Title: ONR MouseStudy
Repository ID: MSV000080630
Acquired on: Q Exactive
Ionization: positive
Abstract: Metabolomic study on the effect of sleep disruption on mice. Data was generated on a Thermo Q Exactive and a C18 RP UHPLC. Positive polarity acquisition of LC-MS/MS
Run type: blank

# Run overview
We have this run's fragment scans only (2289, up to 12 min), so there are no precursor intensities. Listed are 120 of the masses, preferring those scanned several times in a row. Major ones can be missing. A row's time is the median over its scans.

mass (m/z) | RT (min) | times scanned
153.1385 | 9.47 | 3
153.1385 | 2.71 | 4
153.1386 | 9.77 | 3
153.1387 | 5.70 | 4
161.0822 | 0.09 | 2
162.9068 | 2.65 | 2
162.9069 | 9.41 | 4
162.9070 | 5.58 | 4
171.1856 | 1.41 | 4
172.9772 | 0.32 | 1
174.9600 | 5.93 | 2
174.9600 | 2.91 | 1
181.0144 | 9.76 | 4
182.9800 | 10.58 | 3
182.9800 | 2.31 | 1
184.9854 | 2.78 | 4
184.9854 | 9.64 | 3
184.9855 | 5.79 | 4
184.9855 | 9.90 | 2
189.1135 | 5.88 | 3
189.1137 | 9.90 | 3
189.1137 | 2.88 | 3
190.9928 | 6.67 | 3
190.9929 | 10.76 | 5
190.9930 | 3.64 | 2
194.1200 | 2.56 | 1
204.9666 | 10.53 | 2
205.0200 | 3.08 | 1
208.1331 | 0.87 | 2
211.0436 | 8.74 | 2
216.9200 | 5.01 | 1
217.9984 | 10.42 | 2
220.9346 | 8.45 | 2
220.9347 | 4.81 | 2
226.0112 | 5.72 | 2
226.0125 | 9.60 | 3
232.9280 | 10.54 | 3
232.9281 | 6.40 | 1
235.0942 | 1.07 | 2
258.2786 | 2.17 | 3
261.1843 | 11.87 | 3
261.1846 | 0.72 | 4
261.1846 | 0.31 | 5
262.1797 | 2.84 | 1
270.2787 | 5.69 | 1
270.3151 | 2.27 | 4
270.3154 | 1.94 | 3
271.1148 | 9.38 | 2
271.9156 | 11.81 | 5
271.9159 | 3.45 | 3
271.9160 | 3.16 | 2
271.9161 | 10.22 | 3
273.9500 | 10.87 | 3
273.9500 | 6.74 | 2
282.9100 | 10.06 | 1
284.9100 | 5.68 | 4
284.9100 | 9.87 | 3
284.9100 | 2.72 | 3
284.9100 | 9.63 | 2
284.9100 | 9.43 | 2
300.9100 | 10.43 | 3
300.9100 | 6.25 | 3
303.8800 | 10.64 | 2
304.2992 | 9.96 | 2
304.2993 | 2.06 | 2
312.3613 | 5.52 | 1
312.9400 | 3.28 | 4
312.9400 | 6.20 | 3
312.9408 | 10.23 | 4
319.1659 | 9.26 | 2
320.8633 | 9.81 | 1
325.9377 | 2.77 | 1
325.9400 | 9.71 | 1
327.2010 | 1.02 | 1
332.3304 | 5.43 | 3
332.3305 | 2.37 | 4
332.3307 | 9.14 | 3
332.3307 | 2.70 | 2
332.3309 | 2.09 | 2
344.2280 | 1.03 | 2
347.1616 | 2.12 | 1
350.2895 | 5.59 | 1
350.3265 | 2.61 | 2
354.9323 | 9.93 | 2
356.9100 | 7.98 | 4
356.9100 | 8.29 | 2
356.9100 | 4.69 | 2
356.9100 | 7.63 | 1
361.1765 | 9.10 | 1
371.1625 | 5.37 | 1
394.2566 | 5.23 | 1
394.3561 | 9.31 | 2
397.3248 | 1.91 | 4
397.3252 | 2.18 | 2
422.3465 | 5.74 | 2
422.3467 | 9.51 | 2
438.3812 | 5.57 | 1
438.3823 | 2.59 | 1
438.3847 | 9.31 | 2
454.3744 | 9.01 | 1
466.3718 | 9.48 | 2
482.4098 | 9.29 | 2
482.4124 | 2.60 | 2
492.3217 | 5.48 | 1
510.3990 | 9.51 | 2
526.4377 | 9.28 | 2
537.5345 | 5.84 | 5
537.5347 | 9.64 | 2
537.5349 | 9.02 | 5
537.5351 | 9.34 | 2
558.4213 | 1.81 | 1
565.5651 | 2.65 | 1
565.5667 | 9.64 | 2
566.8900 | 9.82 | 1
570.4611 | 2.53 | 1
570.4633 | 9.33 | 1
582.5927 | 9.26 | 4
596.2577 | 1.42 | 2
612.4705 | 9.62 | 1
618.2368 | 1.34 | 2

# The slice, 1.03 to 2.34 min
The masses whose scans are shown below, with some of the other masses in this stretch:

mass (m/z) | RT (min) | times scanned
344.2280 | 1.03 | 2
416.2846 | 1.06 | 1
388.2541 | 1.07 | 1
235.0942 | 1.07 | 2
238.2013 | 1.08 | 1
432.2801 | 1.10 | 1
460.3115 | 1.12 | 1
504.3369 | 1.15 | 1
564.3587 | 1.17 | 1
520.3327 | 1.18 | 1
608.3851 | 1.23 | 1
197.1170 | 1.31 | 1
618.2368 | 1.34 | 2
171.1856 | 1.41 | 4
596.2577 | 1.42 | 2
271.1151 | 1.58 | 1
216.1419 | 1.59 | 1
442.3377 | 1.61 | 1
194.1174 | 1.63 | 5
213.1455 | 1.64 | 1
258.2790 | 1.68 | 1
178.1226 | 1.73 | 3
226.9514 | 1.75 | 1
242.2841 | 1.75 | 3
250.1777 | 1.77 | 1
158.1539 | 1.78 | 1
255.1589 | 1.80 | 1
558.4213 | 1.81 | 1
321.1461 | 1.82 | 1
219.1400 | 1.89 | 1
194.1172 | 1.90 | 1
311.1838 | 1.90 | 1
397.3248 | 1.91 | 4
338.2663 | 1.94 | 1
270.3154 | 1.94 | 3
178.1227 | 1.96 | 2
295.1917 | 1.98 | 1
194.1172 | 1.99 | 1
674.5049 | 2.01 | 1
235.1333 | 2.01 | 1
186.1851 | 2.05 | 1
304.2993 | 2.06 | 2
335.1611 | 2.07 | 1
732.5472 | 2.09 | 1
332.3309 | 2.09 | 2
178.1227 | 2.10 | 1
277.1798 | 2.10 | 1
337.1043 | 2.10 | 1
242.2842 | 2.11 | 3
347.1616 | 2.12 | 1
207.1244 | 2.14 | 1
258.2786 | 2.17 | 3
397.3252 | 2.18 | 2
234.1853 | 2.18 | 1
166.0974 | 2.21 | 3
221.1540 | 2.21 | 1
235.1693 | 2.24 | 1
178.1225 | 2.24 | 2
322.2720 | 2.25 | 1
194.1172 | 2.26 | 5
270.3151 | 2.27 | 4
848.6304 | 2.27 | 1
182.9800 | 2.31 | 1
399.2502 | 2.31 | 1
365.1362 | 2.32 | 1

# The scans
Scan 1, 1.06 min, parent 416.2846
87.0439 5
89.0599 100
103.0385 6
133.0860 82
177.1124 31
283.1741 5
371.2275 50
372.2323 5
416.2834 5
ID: Ion C18H42NO9+, likely [M+NH4]+ of C18H38O9; structure open. Class: Organooxygen compounds.
Annotated peaks:
- m/z 416.2834 C18H42NO9+ precursor
- m/z 371.2275 C16H35O9+ (loss of C2H7N)
- m/z 283.1741 C12H27O7+
- m/z 177.1124 C8H17O4+
- m/z 133.0860 C6H13O3+
- m/z 103.0385 C4H7O3+
- m/z 89.0599 C4H9O2+
- m/z 87.0439 C4H7O2+
Chance of each structure for C18H38O9 [M+NH4]+:
- 3,6,9,12,15,18,21,24-octaoxahexacosan-1-ol, CCOCCOCCOCCOCCOCCOCCOCCOCCO, p=0.41
- none of these, p=0.59

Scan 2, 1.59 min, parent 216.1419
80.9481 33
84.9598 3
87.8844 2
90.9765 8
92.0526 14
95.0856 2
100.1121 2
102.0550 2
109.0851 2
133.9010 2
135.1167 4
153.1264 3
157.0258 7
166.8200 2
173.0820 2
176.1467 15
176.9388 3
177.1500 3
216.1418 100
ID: Unassigned.

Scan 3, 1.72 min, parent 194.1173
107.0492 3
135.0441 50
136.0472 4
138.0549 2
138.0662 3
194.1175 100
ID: The ion is C11H16NO2+.
Annotated peaks:
- m/z 194.1175 C11H16NO2+ precursor
- m/z 135.0441 C8H7O2+ (loss of C3H9N)
- m/z 107.0492 C7H7O+ (loss of C4H9NO)

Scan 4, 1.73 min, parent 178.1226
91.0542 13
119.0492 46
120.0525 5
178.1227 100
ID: The ion is C11H16NO+.
Annotated peaks:
- m/z 178.1227 C11H16NO+ precursor
- m/z 119.0492 C8H7O+ (loss of C3H9N)
- m/z 91.0542 C7H7+ (loss of C4H9NO)
Chance of each structure for C11H16NO [M]+:
- trimethyl(phenacyl)azanium, C[N+](C)(C)CC(=O)c1ccccc1, p=0.15
- (2-formylphenyl)methyl-trimethylazanium, C[N+](C)(C)Cc1ccccc1C=O, p=0.05
- none of these, p=0.80

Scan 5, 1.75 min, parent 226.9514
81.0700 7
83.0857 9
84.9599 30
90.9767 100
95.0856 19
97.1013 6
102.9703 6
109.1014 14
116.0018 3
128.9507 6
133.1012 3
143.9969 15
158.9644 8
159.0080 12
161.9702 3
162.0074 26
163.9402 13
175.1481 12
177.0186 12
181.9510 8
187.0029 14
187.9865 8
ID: Likely salt cluster ion.

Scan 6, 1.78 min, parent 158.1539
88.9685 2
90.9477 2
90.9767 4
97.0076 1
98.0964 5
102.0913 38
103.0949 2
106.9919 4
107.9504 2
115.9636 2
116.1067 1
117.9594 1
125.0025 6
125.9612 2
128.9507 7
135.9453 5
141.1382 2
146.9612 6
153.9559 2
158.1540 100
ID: Ion C9H20NO+, likely [M+H]+ of C9H19NO; structure open.
Annotated peaks:
- m/z 158.1540 C9H20NO+ precursor
- m/z 102.0913 C5H12NO+ (loss of C4H8)
- m/z 98.0964 C6H12N+ (loss of C3H8O)
Chance of each structure for C9H19NO [M+H]+:
- 3-methyl-N-(2-methylpropyl)butanamide, CC(C)CNC(=O)CC(C)C, p=0.06
- N-(2-methylpropyl)pentanamide, CCCCC(=O)NCC(C)C, p=0.06
- N,N-dibutylformamide, CCCCN(C=O)CCCC, p=0.05
- none of these, p=0.83

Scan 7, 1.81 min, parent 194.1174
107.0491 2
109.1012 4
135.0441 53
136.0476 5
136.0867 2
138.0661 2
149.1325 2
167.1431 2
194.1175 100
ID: The ion is C11H16NO2+.
Annotated peaks:
- m/z 194.1175 C11H16NO2+ precursor
- m/z 135.0441 C8H7O2+ (loss of C3H9N)
- m/z 109.1012 C8H13+ (loss of C3H3NO2)
- m/z 107.0491 C7H7O+ (loss of C4H9NO)

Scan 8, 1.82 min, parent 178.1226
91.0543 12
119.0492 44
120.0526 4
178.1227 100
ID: The ion is C11H16NO+.
Annotated peaks:
- m/z 178.1227 C11H16NO+ precursor
- m/z 119.0492 C8H7O+ (loss of C3H9N)
- m/z 91.0543 C7H7+ (loss of C4H9NO)

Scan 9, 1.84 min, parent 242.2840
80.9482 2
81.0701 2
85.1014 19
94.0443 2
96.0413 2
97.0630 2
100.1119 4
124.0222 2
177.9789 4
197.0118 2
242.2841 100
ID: The ion is C16H36N+. Class: Organonitrogen compounds.
Annotated peaks:
- m/z 242.2841 C16H36N+ precursor
- m/z 100.1119 C6H14N+
- m/z 85.1014 C6H13+

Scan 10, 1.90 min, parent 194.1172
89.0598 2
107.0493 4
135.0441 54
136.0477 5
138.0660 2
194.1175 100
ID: The ion is C11H16NO2+.
Annotated peaks:
- m/z 194.1175 C11H16NO2+ precursor
- m/z 135.0441 C8H7O2+ (loss of C3H9N)
- m/z 107.0493 C7H7O+ (loss of C4H9NO)

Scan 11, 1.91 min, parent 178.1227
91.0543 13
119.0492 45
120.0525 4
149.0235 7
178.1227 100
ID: The ion is C11H16NO+.
Annotated peaks:
- m/z 178.1227 C11H16NO+ precursor
- m/z 119.0492 C8H7O+ (loss of C3H9N)
- m/z 91.0543 C7H7+ (loss of C4H9NO)

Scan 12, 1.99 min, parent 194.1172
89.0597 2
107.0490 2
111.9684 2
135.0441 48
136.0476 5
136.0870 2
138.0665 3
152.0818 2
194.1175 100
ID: The ion is C11H16NO2+.
Annotated peaks:
- m/z 194.1175 C11H16NO2+ precursor
- m/z 135.0441 C8H7O2+ (loss of C3H9N)
- m/z 107.0490 C7H7O+ (loss of C4H9NO)

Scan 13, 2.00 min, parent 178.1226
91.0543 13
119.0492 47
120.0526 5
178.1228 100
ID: The ion is C11H16NO+.
Annotated peaks:
- m/z 178.1228 C11H16NO+ precursor
- m/z 119.0492 C8H7O+ (loss of C3H9N)
- m/z 91.0543 C7H7+ (loss of C4H9NO)

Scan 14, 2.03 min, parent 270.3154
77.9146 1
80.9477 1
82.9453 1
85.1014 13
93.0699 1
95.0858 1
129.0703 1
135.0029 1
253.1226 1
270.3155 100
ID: The ion is C18H40N+. Class: Organonitrogen compounds.
Annotated peaks:
- m/z 270.3155 C18H40N+ precursor
- m/z 85.1014 C6H13+

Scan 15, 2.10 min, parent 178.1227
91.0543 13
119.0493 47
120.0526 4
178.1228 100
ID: The ion is C11H16NO+.
Annotated peaks:
- m/z 178.1228 C11H16NO+ precursor
- m/z 119.0493 C8H7O+ (loss of C3H9N)
- m/z 91.0543 C7H7+ (loss of C4H9NO)

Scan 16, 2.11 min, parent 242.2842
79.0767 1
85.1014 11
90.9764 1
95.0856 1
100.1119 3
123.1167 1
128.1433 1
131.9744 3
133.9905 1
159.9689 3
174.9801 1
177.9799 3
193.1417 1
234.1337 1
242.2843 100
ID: The ion is C16H36N+. Class: Organonitrogen compounds.
Annotated peaks:
- m/z 242.2843 C16H36N+ precursor
- m/z 128.1433 C8H18N+
- m/z 100.1119 C6H14N+
- m/z 85.1014 C6H13+

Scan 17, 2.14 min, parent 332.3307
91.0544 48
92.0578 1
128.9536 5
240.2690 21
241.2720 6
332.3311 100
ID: Benzyl-dimethyl-tetradecylammonium, CCCCCCCCCCCCCC[N+](C)(C)Cc1ccccc1 or a close isomer (C23H42N, [M]+). Class: Benzene and substituted derivatives.
Annotated peaks:
- m/z 332.3311 C23H42N+ precursor
- m/z 240.2690 C16H34N+ (loss of C7H8)
- m/z 91.0544 C7H7+

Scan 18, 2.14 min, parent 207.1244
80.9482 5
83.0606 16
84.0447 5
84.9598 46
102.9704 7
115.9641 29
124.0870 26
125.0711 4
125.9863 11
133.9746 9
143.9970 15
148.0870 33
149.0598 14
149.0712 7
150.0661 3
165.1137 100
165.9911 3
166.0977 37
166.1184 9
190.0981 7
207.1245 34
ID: The ion is C10H15N4O+.
Annotated peaks:
- m/z 207.1245 C10H15N4O+ precursor
- m/z 190.0981 C10H12N3O+ (loss of NH3)
- m/z 166.0977 C8H12N3O+ (loss of C2H3N)
- m/z 165.1137 C8H13N4+ (loss of C2H2O)
- m/z 149.0712 C8H9N2O+ (loss of C2H6N2)
- m/z 148.0870 C8H10N3+ (loss of C2H5NO)
- m/z 125.0711 C6H9N2O+ (loss of C4H6N2)
- m/z 124.0870 C6H10N3+ (loss of C4H5NO)
- m/z 84.0447 C4H6NO+
- m/z 83.0606 C4H7N2+

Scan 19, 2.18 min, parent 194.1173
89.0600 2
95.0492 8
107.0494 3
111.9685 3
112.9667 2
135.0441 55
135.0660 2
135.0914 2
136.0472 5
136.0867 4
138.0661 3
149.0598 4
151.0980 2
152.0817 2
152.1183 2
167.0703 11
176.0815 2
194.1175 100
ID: The ion is C11H16NO2+.
Annotated peaks:
- m/z 194.1175 C11H16NO2+ precursor
- m/z 149.0598 C9H9O2+ (loss of C2H7N)
- m/z 135.0441 C8H7O2+ (loss of C3H9N)
- m/z 107.0494 C7H7O+ (loss of C4H9NO)
- m/z 95.0492 C6H7O+ (loss of C5H9NO)

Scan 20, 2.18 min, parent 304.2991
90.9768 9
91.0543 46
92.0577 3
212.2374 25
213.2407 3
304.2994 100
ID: Benzododecinium, CCCCCCCCCCCC[N+](C)(C)Cc1ccccc1 or a close isomer (C21H38N, [M]+). Class: Benzene and substituted derivatives.
Annotated peaks:
- m/z 304.2994 C21H38N+ precursor
- m/z 212.2374 C14H30N+ (loss of C7H8)
- m/z 91.0543 C7H7+
Chance of each structure for C21H38N [M]+:
- Benzododecinium, CCCCCCCCCCCC[N+](C)(C)Cc1ccccc1, p=0.46
- none of these, p=0.54

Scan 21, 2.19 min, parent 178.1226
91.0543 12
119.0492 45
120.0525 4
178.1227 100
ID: The ion is C11H16NO+.
Annotated peaks:
- m/z 178.1227 C11H16NO+ precursor
- m/z 119.0492 C8H7O+ (loss of C3H9N)
- m/z 91.0543 C7H7+ (loss of C4H9NO)

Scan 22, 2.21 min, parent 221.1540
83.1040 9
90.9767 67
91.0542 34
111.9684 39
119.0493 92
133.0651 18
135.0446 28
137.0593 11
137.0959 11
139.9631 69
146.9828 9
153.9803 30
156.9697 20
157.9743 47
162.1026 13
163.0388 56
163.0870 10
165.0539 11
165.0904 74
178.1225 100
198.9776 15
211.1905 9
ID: Ion C14H21O2+, likely [M+H]+ of C14H20O2; structure open. Some main peaks are unassigned, so the spectrum may be mixed.

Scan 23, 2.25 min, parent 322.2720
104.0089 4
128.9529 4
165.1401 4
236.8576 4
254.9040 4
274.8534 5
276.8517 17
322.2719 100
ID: Ion formula probably C18H37NNaO2+.

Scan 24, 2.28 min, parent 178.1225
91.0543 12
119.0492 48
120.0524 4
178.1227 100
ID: The ion is C11H16NO+.
Annotated peaks:
- m/z 178.1227 C11H16NO+ precursor
- m/z 119.0492 C8H7O+ (loss of C3H9N)
- m/z 91.0543 C7H7+ (loss of C4H9NO)

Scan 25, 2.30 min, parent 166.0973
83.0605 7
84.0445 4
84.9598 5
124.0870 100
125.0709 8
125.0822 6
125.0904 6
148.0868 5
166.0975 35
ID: Ion C8H12N3O+, likely [M+H]+ of C8H11N3O; structure open.
Annotated peaks:
- m/z 166.0975 C8H12N3O+ precursor
- m/z 148.0868 C8H10N3+ (loss of H2O)
- m/z 125.0709 C6H9N2O+ (loss of C2H3N)
- m/z 124.0870 C6H10N3+ (loss of C2H2O)
- m/z 83.0605 C4H7N2+ (loss of C4H5NO)
Chance of each structure for C8H11N3O [M+H]+:
- N-(2,5-dimethylpyrimidin-4-yl)acetamide, CC(=O)Nc1nc(C)ncc1C (in silico), p=0.09
- CC(=O)Nc1cnc(C)nc1C (in silico), p=0.04
- CC(=O)Nc1nc(C)cnc1C (in silico), p=0.04
- none of these, p=0.83

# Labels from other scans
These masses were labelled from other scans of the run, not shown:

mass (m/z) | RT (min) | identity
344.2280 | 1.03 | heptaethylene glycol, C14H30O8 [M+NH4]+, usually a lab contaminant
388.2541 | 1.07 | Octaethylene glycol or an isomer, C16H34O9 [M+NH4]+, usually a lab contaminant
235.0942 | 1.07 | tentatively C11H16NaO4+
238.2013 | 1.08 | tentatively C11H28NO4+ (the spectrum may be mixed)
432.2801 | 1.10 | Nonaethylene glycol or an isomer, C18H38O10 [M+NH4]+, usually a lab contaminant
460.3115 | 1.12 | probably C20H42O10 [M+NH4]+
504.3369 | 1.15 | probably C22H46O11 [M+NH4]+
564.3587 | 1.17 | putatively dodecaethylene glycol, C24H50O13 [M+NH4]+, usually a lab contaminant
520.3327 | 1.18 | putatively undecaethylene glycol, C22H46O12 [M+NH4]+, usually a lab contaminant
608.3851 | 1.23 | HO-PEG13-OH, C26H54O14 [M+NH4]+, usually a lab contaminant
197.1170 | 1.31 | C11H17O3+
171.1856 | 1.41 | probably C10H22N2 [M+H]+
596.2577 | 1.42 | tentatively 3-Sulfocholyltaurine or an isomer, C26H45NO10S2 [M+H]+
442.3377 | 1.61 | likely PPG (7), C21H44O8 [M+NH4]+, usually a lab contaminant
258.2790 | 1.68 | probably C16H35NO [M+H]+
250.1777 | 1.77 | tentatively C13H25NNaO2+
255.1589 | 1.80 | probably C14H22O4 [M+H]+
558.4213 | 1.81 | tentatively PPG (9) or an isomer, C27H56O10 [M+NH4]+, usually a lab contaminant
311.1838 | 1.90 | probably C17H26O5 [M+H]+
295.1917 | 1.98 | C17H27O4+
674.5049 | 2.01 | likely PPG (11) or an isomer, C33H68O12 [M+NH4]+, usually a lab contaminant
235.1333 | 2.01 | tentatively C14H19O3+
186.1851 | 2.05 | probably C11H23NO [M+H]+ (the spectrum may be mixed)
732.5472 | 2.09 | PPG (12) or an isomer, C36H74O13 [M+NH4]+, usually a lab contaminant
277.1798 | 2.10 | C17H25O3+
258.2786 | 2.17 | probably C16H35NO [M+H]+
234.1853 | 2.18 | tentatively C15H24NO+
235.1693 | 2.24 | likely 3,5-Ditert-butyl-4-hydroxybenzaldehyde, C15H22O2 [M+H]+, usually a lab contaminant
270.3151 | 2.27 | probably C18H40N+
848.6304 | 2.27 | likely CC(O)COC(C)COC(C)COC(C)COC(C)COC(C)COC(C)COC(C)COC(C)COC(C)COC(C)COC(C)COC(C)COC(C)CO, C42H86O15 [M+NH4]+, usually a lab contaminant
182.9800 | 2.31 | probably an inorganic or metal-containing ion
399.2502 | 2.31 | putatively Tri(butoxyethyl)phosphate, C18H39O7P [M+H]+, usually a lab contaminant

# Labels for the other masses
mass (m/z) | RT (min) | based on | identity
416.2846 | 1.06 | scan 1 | probably C18H38O9 [M+NH4]+
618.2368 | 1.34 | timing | probably [M+Na]+ of the molecule that gives 596.2577 (tentatively 3-Sulfocholyltaurine or an isomer)
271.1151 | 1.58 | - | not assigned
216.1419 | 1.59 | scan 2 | not assigned
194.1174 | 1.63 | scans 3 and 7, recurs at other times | C11H16NO2+ (perhaps background, or a peak's tail)
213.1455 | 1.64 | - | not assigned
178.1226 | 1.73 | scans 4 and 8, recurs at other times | C11H16NO+ (perhaps background, or a peak's tail)
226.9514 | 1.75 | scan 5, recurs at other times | probably a salt cluster ion (perhaps background, or a peak's tail)
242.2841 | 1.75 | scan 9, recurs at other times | C16H36N+ (perhaps background, or a peak's tail)
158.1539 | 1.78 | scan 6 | probably C9H19NO [M+H]+
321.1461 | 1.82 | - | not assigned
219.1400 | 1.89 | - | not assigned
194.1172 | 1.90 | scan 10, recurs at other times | C11H16NO2+ (perhaps background, or a peak's tail)
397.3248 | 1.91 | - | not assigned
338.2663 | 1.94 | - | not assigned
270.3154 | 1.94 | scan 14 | C18H40N+
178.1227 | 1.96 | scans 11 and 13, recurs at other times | C11H16NO+ (perhaps background, or a peak's tail)
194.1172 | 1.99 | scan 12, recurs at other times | C11H16NO2+ (perhaps background, or a peak's tail)
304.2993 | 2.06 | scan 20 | Benzododecinium or an isomer, C21H38N [M]+, usually a lab contaminant
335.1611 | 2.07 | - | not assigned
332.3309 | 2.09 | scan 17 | Benzyl-dimethyl-tetradecylammonium or an isomer, C23H42N [M]+, usually a lab contaminant
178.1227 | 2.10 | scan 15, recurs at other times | C11H16NO+ (perhaps background, or a peak's tail)
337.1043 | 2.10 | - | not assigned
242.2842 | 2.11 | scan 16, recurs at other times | C16H36N+ (perhaps background, or a peak's tail)
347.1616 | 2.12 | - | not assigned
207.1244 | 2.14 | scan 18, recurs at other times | C10H15N4O+ (perhaps background, or a peak's tail)
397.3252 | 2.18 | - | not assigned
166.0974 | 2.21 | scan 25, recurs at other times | probably C8H11N3O [M+H]+ (perhaps background, or a peak's tail)
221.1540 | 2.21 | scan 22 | probably C14H20O2 [M+H]+ (the spectrum may be mixed)
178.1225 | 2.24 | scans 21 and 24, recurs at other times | C11H16NO+ (perhaps background, or a peak's tail)
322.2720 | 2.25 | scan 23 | tentatively C18H37NNaO2+
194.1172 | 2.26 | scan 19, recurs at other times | C11H16NO2+ (perhaps background, or a peak's tail)
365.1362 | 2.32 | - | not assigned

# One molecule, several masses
- At 1.42 min, 2 masses probably come from one molecule, tentatively 3-Sulfocholyltaurine or an isomer (C26H45NO10S2): 596.2577 [M+H]+ and 618.2368 [M+Na]+.